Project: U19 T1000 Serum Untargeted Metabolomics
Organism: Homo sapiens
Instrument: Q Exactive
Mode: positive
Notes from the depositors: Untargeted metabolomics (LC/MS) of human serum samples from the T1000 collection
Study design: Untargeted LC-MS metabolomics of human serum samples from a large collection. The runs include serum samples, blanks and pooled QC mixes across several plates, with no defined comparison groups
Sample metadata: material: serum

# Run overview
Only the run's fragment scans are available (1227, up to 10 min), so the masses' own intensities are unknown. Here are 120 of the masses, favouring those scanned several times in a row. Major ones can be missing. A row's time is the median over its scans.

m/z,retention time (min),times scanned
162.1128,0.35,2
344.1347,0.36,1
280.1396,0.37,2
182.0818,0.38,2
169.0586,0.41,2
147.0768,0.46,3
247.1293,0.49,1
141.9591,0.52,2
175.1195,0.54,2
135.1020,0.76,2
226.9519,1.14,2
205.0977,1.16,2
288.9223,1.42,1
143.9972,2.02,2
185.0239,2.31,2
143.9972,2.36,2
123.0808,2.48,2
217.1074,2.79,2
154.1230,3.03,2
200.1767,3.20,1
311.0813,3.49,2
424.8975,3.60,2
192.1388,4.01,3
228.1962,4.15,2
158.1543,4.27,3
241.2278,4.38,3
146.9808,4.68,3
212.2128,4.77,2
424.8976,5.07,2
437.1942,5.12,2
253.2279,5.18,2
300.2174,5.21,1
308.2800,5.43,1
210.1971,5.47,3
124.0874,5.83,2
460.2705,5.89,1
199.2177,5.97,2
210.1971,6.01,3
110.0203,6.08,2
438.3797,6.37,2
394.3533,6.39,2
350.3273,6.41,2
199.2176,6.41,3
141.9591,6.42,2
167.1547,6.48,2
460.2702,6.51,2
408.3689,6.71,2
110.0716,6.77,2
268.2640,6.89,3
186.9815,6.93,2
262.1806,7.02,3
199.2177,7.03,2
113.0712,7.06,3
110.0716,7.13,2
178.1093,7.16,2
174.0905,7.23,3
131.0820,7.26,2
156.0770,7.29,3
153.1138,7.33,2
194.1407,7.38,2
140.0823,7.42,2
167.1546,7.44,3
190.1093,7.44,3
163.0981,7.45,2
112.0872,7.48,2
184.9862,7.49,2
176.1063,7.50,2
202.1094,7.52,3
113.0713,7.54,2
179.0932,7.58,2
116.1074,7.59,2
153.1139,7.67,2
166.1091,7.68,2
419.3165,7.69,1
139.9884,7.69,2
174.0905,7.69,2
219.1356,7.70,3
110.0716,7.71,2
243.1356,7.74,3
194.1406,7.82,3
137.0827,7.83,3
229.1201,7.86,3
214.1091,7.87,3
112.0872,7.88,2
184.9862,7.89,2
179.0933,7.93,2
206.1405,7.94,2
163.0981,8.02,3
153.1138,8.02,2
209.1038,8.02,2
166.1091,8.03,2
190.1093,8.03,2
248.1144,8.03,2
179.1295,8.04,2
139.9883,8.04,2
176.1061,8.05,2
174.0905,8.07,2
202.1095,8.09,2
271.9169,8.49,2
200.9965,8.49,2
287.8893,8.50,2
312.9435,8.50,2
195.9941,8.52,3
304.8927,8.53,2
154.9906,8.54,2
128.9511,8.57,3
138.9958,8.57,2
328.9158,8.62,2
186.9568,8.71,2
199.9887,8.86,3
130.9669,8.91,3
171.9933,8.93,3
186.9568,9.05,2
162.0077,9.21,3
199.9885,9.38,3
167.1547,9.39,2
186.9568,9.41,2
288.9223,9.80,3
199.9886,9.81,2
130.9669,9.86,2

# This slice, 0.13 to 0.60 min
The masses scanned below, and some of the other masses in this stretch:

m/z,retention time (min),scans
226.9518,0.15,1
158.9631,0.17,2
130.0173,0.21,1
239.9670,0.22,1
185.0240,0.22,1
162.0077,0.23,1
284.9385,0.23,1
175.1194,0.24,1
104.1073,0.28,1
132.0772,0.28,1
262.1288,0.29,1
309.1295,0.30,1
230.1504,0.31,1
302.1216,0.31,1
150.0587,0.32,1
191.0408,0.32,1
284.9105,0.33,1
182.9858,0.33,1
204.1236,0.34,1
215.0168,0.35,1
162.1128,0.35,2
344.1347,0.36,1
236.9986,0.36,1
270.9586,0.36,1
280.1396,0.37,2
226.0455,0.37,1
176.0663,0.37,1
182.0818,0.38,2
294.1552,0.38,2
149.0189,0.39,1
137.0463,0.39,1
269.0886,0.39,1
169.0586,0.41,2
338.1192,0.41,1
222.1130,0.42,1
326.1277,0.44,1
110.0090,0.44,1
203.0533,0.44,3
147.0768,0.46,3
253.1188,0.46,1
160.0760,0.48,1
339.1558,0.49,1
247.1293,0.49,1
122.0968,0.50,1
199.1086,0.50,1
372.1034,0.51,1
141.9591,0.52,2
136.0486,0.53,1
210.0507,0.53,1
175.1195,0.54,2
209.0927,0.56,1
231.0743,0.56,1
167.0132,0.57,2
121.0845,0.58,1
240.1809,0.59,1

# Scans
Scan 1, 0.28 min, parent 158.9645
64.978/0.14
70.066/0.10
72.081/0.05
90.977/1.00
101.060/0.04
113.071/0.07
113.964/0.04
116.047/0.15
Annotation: Reads as salt cluster ion. A better scan would help confirm this. (p = 0.78)

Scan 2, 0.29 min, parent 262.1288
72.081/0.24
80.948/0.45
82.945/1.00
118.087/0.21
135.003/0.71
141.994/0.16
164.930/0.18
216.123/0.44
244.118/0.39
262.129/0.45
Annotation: Tentative composition C11H20NO6+. Much of the strong signal is not assigned to this ion.

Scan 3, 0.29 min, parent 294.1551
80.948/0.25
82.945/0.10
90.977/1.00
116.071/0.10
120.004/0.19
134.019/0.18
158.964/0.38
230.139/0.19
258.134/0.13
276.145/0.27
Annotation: Likely formula C12H23NO7 ([M+H]+, ion C12H24NO7+). Much of the strong signal is not assigned to this ion.

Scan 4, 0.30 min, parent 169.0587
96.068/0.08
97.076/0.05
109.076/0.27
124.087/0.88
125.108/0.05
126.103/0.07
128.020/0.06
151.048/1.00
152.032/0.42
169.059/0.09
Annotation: Glutamine, NC(=O)CCC(N)C(=O)O; C5H10N2O3, [M+Na]+. No standard was run. (p = 0.94). Likely class: Carboxylic acids and derivatives.
Peak assignments:
- m/z 169.059 C5H10N2NaO3+ precursor
- m/z 152.032 C5H7NNaO3+
- m/z 151.048 C5H8N2NaO2+
Candidates for C5H10N2O3 [M+Na]+, with the chance of each:
- Glutamine, NC(=O)CCC(N)C(=O)O 0.94
- other 0.06

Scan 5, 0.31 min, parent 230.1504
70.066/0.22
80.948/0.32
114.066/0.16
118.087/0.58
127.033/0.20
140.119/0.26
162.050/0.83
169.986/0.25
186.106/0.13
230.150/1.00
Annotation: Tentative composition C10H20N3O3+. Another ion of the same compound would help confirm this.

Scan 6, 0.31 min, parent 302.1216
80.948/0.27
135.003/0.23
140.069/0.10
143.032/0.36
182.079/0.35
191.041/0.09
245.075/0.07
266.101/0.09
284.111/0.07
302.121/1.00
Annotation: [M+Na]+ of C11H21NO7; probably CC(C)C(NC(C=O)C(O)C(O)C(O)CO)C(=O)O or a near isomer. (p = 0.84).
Peak assignments:
- m/z 302.121 C11H21NNaO7+ precursor
- m/z 284.111 C11H19NNaO6+
- m/z 182.079 C7H13NNaO3+
- m/z 143.032 C4H8NaO4+
- m/z 140.069 C5H11NNaO2+
Candidates for C11H21NO7 [M+Na]+, with the chance of each:
- CC(C)C(NC(C=O)C(O)C(O)C(O)CO)C(=O)O 0.39
- CC(C)C(NC1OC(CO)C(O)C(O)C1O)C(=O)O 0.03
- other 0.58

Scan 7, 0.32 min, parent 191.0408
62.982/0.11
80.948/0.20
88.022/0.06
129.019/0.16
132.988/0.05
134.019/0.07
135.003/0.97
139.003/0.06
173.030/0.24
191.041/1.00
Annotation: Comes out with scan 4, and together they fit one molecule, C5H10N2O3, as [M+Na]+ there and [M+2Na-H]+ here. Going by this scan only: Precursor loses H2O to 173.030.

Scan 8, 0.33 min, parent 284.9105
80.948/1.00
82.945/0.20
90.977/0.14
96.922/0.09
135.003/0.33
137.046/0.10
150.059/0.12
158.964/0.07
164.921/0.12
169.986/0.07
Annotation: Probably not a sample metabolite as such: salt cluster ion, C3H3O6ClNa5+. A better scan would help confirm this. (p = 0.90)

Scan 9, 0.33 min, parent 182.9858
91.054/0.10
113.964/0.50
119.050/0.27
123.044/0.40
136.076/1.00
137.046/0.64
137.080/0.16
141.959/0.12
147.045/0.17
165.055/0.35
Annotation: Probably not a sample metabolite as such: iron adduct ion, FeC5H7N2O2+. A better scan would help confirm this. (p = 0.76)

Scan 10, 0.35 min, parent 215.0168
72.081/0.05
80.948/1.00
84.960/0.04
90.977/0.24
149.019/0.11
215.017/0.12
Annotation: Reads as inorganic or metal-containing ion. (p = 0.80)

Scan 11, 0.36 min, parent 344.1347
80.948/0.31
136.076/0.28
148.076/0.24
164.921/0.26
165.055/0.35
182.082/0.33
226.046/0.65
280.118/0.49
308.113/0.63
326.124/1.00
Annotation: [M+H]+ of C15H21NO8; probably N-Fructosyl tyrosine, O=C(O)C(Cc1ccc(O)cc1)NCC1(O)OC(CO)C(O)C1O or a near isomer. (p = 0.85). Likely class: Carboxylic acids and derivatives.
Peak assignments:
- m/z 326.124 C15H20NO7+
- m/z 308.113 C15H18NO6+
- m/z 280.118 C14H18NO5+
- m/z 182.082 C9H12NO3+
- m/z 165.055 C9H9O3+
- m/z 148.076 C9H10NO+
- m/z 136.076 C8H10NO+
Candidates for C15H21NO8 [M+H]+, with the chance of each:
- N-Fructosyl tyrosine, O=C(O)C(Cc1ccc(O)cc1)NCC1(O)OC(CO)C(O)C1O 0.25
- N-(1-deoxy-fructopyranos-1-yl)-tyrosine betaine, O=C(O)C(Cc1ccc(O)cc1)NCC1(O)OCC(O)C(O)C1O 0.17
- O=C(O)C(Cc1ccc(O)cc1)NCC(=O)C(O)C(O)C(O)CO 0.03
- other 0.55

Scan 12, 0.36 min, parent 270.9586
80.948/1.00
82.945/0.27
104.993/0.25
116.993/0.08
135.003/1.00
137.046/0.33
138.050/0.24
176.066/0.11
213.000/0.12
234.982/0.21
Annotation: Precursor loses HCl to 234.982.

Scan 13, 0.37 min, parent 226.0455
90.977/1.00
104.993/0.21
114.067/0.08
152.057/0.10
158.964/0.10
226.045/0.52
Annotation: Reads as inorganic or metal-containing ion. (p = 0.80)

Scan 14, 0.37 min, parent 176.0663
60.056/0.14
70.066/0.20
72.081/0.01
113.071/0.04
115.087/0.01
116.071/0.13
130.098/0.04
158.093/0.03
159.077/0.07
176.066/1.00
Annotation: Tentative composition C5H10N3O4+. Possibly formed in the source. (p = 0.64).
Peak assignments:
- m/z 176.066 C5H10N3O4+ precursor
- m/z 72.081 C4H10N+
- m/z 70.066 C4H8N+

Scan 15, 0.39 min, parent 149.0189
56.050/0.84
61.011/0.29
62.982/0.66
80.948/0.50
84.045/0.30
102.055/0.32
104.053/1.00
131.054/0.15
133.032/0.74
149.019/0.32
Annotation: No annotation.

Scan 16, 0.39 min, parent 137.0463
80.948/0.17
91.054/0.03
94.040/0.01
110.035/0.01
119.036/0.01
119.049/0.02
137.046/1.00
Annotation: The ion is C5H5N4O+. Possibly formed in the source.

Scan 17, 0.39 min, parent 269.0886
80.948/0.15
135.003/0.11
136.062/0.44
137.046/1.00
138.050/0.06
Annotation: Likely Inosine, O=c1nc[nH]c2c1ncn2C1OC(CO)C(O)C1O (C10H12N4O5, [M+H]+). (p = 0.88). Likely class: Purine nucleosides.
Peak assignments:
- m/z 137.046 C5H5N4O+ (*n1cnc2c(=O)nc[nH]c21)
- m/z 135.003 C2H3N2O5+
Candidates for C10H12N4O5 [M+H]+, with the chance of each:
- Inosine, O=c1nc[nH]c2c1ncn2C1OC(CO)C(O)C1O 0.88
- other 0.12

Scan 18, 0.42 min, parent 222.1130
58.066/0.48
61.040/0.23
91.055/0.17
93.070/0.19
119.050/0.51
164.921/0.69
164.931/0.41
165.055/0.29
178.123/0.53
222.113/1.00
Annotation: The ion is C12H16NO3+. (p = 1.00).
Peak assignments:
- m/z 222.113 C12H16NO3+ precursor
- m/z 178.123 C11H16NO+
- m/z 165.055 C9H9O3+
- m/z 119.050 C8H7O+
- m/z 93.070 C7H9+
- m/z 91.055 C7H7+
- m/z 58.066 C3H8N+

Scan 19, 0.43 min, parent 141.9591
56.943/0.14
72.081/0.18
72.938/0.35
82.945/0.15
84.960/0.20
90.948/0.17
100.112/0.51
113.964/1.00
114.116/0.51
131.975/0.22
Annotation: Reads as inorganic or metal-containing ion. (p = 0.80)

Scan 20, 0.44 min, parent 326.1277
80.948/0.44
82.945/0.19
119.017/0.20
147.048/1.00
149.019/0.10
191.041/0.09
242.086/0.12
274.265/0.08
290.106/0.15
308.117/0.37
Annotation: Likely formula C12H23NO7S ([M+H]+, ion C12H24NO7S+). (p = 0.78).
Peak assignments:
- m/z 308.117 C12H22NO6S+
- m/z 290.106 C12H20NO5S+
- m/z 242.086 C11H16NO3S+
- m/z 147.048 C6H11O2S+
- m/z 119.017 C4H7O2S+

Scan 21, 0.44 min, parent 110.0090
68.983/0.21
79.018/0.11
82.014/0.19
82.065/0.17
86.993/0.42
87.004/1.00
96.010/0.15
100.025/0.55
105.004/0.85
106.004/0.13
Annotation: Probably not a sample metabolite as such: magnesium adduct ion, MgC3H4NO2+. (p = 0.96)

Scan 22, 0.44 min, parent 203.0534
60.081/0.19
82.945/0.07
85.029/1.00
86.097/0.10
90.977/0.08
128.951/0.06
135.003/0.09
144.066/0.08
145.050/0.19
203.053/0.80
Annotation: Tentative composition C6H12NaO6+. (p = 0.52).
Peak assignments:
- m/z 203.053 C6H12NaO6+ precursor
- m/z 145.050 C6H9O4+
- m/z 85.029 C4H5O2+

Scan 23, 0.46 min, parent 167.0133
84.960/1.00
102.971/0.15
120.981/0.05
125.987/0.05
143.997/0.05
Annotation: Reads as inorganic or metal-containing ion. (p = 0.80)

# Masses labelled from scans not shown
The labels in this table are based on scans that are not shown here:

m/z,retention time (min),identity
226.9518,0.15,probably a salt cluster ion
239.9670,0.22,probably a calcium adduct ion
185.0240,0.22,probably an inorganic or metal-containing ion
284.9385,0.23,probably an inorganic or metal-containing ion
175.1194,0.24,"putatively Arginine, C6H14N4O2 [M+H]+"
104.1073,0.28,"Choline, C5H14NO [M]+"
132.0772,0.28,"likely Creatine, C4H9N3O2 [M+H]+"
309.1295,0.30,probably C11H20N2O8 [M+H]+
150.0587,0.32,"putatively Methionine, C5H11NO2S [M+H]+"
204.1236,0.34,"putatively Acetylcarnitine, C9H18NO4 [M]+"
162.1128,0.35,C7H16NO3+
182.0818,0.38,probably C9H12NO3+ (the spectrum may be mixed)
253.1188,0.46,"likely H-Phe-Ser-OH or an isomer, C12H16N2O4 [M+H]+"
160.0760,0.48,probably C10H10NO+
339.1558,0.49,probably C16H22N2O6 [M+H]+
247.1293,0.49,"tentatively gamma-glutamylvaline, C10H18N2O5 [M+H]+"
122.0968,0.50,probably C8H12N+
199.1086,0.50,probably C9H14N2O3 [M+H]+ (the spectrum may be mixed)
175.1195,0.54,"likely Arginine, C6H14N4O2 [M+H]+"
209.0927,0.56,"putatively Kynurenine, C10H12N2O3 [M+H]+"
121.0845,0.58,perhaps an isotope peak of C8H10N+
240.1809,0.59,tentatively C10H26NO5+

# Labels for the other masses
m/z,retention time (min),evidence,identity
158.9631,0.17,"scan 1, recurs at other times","probably a salt cluster ion (perhaps background, or a peak's tail)"
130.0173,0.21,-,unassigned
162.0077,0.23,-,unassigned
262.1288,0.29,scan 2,tentatively C11H20NO6+ (the spectrum may be mixed)
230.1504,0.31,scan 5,tentatively C10H20N3O3+
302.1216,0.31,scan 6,"likely CC(C)C(NC(C=O)C(O)C(O)C(O)CO)C(=O)O or an isomer, C11H21NO7 [M+Na]+"
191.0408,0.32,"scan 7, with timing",probably [M+2Na-H]+ of the molecule that gives 169.0586 (Glutamine)
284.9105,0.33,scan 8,probably a salt cluster ion
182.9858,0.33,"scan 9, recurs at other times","probably an iron adduct ion (perhaps background, or a peak's tail)"
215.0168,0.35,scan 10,probably an inorganic or metal-containing ion
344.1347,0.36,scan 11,"likely N-Fructosyl tyrosine or an isomer, C15H21NO8 [M+H]+"
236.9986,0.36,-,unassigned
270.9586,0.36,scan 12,unassigned
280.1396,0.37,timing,probably [M+H]+ of the molecule that gives 302.1216 (likely CC(C)C(NC(C=O)C(O)C(O)C(O)CO)C(=O)O or an isomer)
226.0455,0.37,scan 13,probably an inorganic or metal-containing ion
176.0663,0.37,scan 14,tentatively C5H10N3O4+
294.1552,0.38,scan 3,probably C12H23NO7 [M+H]+ (the spectrum may be mixed)
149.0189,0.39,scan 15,unassigned
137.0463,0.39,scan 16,probably C5H5N4O+
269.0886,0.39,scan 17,"likely Inosine, C10H12N4O5 [M+H]+"
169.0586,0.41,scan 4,"Glutamine, C5H10N2O3 [M+Na]+"
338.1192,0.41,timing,probably [M+2Na-H]+ of the molecule that gives 294.1552 (C12H23NO7)
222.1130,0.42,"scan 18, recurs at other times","C12H16NO3+ (perhaps background, or a peak's tail)"
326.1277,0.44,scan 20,probably C12H23NO7S [M+H]+
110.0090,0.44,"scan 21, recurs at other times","probably a magnesium adduct ion (perhaps background, or a peak's tail)"
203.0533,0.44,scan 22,tentatively C6H12NaO6+
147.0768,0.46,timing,probably [M+H]+ of the molecule that gives 169.0586 (Glutamine)
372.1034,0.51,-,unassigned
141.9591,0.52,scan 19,probably an inorganic or metal-containing ion
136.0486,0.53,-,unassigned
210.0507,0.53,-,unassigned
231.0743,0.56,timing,probably [M+Na]+ of the molecule that gives 209.0927 (putatively Kynurenine)
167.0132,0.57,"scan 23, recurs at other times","probably an inorganic or metal-containing ion (perhaps background, or a peak's tail)"

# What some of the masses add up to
- At 0.31 min, 2 masses probably come from one molecule, likely CC(C)C(NC(C=O)C(O)C(O)C(O)CO)C(=O)O or an isomer (C11H21NO7): 302.1216 [M+Na]+ and 280.1396 [M+H]+.
- At 0.38 min, 2 masses probably come from one molecule, C12H23NO7: 294.1552 [M+H]+ and 338.1192 [M+2Na-H]+.
- At 0.41 min, 3 masses probably come from one molecule, Glutamine (C5H10N2O3): 169.0586 [M+Na]+, 147.0768 [M+H]+ and 191.0408 [M+2Na-H]+.
- At 0.56 min, 2 masses probably come from one molecule, putatively Kynurenine (C10H12N2O3): 209.0927 [M+H]+ and 231.0743 [M+Na]+.